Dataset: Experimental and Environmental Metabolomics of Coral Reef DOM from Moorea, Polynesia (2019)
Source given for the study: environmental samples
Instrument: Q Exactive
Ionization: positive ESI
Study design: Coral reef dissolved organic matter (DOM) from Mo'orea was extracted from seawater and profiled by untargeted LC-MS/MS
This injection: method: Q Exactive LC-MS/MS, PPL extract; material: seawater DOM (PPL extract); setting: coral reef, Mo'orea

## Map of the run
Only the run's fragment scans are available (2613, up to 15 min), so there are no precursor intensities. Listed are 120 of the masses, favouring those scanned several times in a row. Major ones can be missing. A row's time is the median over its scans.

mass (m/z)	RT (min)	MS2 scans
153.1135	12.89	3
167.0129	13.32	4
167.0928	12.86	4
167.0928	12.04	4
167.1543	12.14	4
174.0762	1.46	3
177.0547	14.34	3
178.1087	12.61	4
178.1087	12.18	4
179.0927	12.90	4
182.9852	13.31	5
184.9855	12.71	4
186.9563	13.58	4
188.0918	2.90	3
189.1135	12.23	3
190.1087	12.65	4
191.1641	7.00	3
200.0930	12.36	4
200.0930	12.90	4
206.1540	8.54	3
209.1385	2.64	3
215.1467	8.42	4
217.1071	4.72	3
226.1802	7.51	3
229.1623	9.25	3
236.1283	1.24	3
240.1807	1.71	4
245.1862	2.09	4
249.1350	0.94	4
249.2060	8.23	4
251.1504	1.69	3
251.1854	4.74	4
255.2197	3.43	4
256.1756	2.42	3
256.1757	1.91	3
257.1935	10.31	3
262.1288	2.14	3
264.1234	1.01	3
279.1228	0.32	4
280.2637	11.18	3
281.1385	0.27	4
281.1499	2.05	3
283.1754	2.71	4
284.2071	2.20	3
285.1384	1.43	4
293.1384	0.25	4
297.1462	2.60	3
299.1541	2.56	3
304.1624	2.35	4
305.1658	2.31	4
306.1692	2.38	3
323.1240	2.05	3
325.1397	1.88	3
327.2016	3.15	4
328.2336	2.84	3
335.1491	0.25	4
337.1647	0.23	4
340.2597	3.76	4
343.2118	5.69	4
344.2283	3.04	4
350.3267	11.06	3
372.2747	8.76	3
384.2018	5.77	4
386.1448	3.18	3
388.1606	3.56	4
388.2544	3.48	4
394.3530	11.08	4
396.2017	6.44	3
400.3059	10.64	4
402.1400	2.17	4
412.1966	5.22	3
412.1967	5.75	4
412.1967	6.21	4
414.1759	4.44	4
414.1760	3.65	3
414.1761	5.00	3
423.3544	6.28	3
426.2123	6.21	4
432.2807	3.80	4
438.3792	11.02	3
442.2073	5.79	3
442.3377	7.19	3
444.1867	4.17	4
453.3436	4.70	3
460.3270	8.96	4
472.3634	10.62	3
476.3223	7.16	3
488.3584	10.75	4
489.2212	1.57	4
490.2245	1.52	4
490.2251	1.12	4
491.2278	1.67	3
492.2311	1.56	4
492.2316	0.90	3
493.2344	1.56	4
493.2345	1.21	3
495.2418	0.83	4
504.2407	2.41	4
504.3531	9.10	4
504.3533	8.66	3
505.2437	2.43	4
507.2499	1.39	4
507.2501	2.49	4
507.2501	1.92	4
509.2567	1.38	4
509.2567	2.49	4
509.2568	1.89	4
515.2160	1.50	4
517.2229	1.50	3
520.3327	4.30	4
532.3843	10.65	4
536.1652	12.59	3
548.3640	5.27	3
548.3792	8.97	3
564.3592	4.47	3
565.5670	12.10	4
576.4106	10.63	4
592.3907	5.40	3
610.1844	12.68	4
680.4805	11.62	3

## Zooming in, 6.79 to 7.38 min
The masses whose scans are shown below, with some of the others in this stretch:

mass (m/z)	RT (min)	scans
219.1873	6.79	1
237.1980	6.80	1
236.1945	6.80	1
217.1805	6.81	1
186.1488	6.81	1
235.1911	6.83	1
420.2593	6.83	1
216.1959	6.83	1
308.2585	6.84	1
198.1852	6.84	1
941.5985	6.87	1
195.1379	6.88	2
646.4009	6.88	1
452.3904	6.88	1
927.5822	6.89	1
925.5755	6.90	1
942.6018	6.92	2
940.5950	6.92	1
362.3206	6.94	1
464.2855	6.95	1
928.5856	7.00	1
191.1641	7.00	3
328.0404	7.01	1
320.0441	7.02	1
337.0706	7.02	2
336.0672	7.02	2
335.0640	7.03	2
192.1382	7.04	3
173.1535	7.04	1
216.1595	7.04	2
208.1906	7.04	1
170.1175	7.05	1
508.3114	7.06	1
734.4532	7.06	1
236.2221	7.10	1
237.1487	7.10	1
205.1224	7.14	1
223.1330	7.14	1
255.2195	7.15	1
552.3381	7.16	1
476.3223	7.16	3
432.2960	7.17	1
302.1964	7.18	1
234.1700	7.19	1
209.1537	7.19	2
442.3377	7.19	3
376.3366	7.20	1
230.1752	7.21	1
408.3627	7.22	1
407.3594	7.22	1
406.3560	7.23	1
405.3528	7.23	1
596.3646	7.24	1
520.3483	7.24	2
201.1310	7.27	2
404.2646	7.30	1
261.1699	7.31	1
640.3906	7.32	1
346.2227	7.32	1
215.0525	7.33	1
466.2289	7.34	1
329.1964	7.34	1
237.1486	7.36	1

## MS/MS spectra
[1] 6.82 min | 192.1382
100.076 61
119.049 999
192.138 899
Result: Ion formula C12H18NO+; adduct and structure open. Likely class: Benzene and substituted derivatives.

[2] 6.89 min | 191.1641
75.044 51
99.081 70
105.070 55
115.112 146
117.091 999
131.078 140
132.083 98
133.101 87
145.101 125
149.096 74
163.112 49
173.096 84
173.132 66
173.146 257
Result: Ion C10H23O3+, likely [M+H]+ of C10H22O3; structure open.

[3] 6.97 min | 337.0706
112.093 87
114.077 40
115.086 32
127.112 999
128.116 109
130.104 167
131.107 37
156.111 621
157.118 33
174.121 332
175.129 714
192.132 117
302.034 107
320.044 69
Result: Precursor loses H2O + NH3 to 302.034. Low-mass fragments fit 127.112 C8H15O+. No confident formula. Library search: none.

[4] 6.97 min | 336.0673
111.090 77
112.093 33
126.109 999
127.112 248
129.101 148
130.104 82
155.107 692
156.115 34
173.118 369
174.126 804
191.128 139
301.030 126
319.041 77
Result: Precursor loses H2O + NH3 to 301.030. No confident formula. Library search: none.

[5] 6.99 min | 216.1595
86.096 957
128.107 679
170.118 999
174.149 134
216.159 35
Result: [M+H]+ of Ethyl 3-(N-butylacetamido)propionate (C11H21NO3); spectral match. CCCCN(CCC(=O)OCC)C(C)=O. (Organic acids and derivatives / Carboxylic acids and derivatives)

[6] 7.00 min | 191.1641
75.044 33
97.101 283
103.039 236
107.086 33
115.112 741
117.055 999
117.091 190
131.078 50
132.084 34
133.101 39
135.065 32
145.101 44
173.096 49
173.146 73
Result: Best ion formula, uncertain: C10H23O3+.

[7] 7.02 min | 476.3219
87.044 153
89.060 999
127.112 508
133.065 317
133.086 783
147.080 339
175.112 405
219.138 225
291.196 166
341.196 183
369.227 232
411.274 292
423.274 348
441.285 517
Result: Precursor loses H2O + NH3 to 441.285. Ranked ion formulas (unconfirmed): C24H46NO8+, score 0.54. If C24H46NO8+: fragments: 441.285 C24H41O7+, 133.086 C6H13O3+, 89.060 C4H9O2+. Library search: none.

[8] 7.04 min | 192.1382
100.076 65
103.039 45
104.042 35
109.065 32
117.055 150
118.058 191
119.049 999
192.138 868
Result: Ion formula C12H18NO+; adduct and structure open. Likely class: Benzene and substituted derivatives.

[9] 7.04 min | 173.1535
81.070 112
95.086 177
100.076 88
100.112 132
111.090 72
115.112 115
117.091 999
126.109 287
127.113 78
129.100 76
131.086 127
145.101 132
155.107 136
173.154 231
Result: Ion C10H21O2+, likely [M+H]+ of C10H20O2; structure open.

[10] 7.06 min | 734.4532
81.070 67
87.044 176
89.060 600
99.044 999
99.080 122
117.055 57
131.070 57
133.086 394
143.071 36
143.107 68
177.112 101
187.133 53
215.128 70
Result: Fragment formulas: 133.086 C6H13O3+, 99.044 C5H7O2+, 89.060 C4H9O2+. Ion C33H68NO16+, likely [M+NH4]+ of C33H64O16; structure open.

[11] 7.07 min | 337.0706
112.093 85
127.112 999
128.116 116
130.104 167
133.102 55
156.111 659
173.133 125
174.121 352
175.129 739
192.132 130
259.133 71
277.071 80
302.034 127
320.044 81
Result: Precursor loses H2O + NH3 to 302.034. Low-mass fragments fit 133.102 C10H13+. No confident formula. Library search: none.

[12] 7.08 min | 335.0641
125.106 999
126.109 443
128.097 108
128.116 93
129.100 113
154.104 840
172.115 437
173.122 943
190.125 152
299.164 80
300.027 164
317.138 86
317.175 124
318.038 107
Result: Precursor loses NH3 to 318.038, H2O + NH3 to 300.027. No confident formula. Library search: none.

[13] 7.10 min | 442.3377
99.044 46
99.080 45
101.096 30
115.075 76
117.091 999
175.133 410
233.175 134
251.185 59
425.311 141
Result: Precursor loses NH3 to 425.311. [M+NH4]+ of C21H44O8, probably PPG (7), CC(O)COC(C)COC(C)COC(C)COC(C)COC(C)COC(C)CO. Likely class: Organooxygen compounds.
Ranked candidates for C21H44O8 [M+NH4]+: 0.76 PPG (7), CC(O)COC(C)COC(C)COC(C)COC(C)COC(C)COC(C)CO; 0.04 CC(O)COCC(C)OCC(C)OCC(C)OCC(C)OCC(C)OCC(C)O; 0.20 something else

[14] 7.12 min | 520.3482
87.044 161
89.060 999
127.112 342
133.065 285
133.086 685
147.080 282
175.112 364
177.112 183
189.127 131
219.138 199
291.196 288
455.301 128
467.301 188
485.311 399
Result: Precursor loses H2O + NH3 to 485.311. Best ion formula, uncertain: C26H50NO9+.

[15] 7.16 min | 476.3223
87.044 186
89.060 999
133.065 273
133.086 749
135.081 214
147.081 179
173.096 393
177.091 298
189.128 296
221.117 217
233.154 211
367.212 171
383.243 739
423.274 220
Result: Low-mass fragments fit 135.081 C9H11O+, 133.086 C6H13O3+, 89.060 C4H9O2+, 87.044 C4H7O2+. Often a marker: 133.086 (polyethylene glycol unit), 89.060 (polyethylene glycol unit); isomers are possible. Ranked ion formulas (unconfirmed): C24H46NO8+, score 0.81. Top candidate: [M+NH4]+ of C24H42O8. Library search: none.

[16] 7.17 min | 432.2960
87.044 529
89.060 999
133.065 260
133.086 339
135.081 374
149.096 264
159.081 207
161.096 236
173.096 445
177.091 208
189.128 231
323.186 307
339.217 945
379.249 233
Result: Best ion formula, uncertain: C22H42NO7+. Another ion of the same compound would help confirm this.

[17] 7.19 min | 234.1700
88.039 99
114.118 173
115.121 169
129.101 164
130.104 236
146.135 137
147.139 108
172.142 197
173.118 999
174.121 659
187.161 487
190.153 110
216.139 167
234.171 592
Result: Best ion formula, uncertain: C11H24NO4+. Some main peaks are unassigned, so the spectrum may be mixed.

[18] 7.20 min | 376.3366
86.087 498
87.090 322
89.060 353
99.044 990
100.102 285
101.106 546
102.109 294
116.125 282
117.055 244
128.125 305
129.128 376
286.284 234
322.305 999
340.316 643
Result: Precursor loses 2 H2O to 340.316, 3 H2O to 322.305. Low-mass fragments fit 117.055 C5H9O3+, 99.044 C5H7O2+, 89.060 C4H9O2+. Often a marker: 89.060 (polyethylene glycol unit); isomers are possible. No confident formula. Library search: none.

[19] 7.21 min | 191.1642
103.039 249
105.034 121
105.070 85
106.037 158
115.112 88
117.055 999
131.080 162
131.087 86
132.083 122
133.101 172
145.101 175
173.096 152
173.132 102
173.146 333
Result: Best ion formula, uncertain: C10H23O3+. This scan alone may not settle the call. Some main peaks are unassigned, so the spectrum may be mixed.

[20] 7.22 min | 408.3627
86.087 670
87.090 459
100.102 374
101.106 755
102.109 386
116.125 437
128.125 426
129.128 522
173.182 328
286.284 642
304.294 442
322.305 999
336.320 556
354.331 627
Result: Precursor loses 3 H2O to 354.331. No confident formula. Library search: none.

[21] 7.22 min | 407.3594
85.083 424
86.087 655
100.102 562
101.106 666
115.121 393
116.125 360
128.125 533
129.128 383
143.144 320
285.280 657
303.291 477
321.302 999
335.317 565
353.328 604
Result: Precursor loses 3 H2O to 353.328. Low-mass fragments fit 129.128 C8H17O+. No confident formula. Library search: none.

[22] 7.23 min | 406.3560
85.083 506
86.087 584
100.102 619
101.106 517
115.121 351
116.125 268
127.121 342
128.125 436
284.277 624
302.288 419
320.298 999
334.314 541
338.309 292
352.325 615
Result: Precursor loses 3 H2O to 352.325. No confident formula. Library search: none.

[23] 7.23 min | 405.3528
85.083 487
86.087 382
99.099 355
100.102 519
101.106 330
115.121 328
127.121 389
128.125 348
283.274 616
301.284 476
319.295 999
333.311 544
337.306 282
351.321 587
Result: Precursor loses 3 H2O to 351.321. No confident formula. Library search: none.

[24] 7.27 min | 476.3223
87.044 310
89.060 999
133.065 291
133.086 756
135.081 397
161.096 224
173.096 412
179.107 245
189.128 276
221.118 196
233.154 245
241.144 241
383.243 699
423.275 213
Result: Low-mass fragments fit 135.081 C9H11O+, 133.086 C6H13O3+, 89.060 C4H9O2+, 87.044 C4H7O2+. Often a marker: 133.086 (polyethylene glycol unit), 89.060 (polyethylene glycol unit); isomers are possible. Ranked ion formulas (unconfirmed): C24H46NO8+, score 0.79. Top candidate: [M+NH4]+ of C24H42O8. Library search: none.

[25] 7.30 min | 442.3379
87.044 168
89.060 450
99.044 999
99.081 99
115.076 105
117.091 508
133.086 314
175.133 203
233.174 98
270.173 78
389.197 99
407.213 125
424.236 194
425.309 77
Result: Tentatively PPG (7), CC(O)COC(C)COC(C)COC(C)COC(C)COC(C)COC(C)CO or a related isomer (C21H44O8, [M+NH4]+).

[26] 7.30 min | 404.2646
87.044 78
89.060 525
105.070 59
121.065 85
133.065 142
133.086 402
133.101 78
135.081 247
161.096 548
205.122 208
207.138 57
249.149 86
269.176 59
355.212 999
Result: Ion C20H38NO7+, likely [M+NH4]+ of C20H34O7; structure open.

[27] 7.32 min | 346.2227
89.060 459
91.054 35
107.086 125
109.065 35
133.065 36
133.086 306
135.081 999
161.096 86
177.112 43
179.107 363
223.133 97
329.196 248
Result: Precursor loses NH3 to 329.196. Tentatively Cc1ccc(OCCOCCOCCOCCOCCO)cc1 or a related isomer (C17H28O6, [M+NH4]+).
Ranked candidates for C17H28O6 [M+NH4]+: 0.33 Cc1ccc(OCCOCCOCCOCCOCCO)cc1; 0.04 Cc1cccc(OCCOCCOCCOCCOCCO)c1 (in silico); 0.03 Cc1ccccc1OCCOCCOCCOCCOCCO (in silico); 0.60 something else

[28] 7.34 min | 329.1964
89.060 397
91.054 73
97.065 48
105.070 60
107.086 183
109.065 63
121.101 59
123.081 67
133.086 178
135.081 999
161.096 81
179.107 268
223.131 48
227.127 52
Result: Comes out with scan 27, and the two masses fit one molecule, C17H28O6, as [M+NH4]+ there and [M+H]+ here. Tentatively Cc1ccc(OCCOCCOCCOCCOCCO)cc1 or a related isomer (C17H28O6, [M+H]+).

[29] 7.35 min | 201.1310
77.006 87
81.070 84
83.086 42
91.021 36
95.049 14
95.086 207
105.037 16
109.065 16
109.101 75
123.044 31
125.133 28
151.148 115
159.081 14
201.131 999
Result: Peaks explained: 151.148 C11H19+, 95.086 C7H11+. Ion formula C11H21OS+; adduct and structure open.

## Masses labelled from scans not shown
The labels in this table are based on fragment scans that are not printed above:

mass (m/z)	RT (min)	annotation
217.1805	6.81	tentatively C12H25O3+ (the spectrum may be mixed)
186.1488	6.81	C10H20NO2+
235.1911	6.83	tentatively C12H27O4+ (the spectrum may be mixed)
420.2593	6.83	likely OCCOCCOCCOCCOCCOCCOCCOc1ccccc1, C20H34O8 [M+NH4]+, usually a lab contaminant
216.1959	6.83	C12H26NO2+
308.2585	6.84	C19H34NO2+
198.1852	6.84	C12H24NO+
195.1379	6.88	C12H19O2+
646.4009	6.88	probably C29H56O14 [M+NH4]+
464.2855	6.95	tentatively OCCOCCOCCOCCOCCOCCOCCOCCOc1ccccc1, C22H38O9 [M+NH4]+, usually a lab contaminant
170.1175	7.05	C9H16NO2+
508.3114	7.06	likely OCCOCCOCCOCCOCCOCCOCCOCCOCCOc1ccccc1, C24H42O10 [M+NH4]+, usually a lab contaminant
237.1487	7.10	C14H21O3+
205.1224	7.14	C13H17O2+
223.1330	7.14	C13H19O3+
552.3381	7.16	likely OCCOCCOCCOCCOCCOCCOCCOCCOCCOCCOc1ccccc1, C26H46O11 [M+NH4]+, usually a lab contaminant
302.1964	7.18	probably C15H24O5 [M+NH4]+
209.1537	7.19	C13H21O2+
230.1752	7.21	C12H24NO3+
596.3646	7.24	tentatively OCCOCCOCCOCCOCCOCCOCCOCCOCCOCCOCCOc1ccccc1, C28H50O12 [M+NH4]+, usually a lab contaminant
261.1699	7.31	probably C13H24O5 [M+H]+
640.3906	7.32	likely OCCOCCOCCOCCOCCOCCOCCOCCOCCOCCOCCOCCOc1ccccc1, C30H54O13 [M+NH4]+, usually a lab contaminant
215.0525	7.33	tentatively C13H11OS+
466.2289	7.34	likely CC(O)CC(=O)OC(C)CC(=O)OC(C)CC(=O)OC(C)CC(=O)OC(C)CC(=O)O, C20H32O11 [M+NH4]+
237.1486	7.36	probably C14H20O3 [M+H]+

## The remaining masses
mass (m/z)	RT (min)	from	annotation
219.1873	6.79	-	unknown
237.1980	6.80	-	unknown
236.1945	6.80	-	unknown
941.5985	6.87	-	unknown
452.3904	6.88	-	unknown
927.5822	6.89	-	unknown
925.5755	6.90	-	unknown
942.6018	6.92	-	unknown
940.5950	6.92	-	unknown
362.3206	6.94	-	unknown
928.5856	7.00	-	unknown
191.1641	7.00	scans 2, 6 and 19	probably C10H22O3 [M+H]+
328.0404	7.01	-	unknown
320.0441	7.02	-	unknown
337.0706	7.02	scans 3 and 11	unknown
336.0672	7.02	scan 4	unknown
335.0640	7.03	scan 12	unknown
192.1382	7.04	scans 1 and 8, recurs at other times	C12H18NO+ (perhaps background, or a peak's tail)
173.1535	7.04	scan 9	probably C10H20O2 [M+H]+
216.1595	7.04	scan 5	putatively Ethyl 3-(N-butylacetamido)propionate, C11H21NO3 [M+H]+
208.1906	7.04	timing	probably [M+NH4]+ of the molecule that gives 191.1641 (C10H22O3)
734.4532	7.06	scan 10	probably C33H64O16 [M+NH4]+
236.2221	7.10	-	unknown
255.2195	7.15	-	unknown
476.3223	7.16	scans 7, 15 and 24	unknown
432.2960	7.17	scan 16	tentatively C22H42NO7+
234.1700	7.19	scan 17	tentatively C11H24NO4+ (the spectrum may be mixed)
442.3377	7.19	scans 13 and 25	likely PPG (7), C21H44O8 [M+NH4]+, usually a lab contaminant
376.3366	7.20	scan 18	unknown
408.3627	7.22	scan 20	unknown
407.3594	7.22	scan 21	unknown
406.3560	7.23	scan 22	unknown
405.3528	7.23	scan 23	unknown
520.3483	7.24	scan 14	tentatively C26H50NO9+
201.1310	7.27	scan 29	C11H21OS+
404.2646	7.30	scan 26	probably C20H34O7 [M+NH4]+
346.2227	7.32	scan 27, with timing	probably [M+NH4]+ of the molecule that gives 329.1964 (tentatively Cc1ccc(OCCOCCOCCOCCOCCO)cc1 or an isomer), usually a lab contaminant
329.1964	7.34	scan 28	tentatively Cc1ccc(OCCOCCOCCOCCOCCO)cc1 or an isomer, C17H28O6 [M+H]+, usually a lab contaminant

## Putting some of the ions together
- At 7.00 min, 2 masses probably come from one molecule, C10H22O3: 191.1641 [M+H]+ and 208.1906 [M+NH4]+.
- At 7.34 min, 2 masses probably come from one molecule, tentatively Cc1ccc(OCCOCCOCCOCCOCCO)cc1 or an isomer (C17H28O6), usually a lab contaminant: 329.1964 [M+H]+ and 346.2227 [M+NH4]+.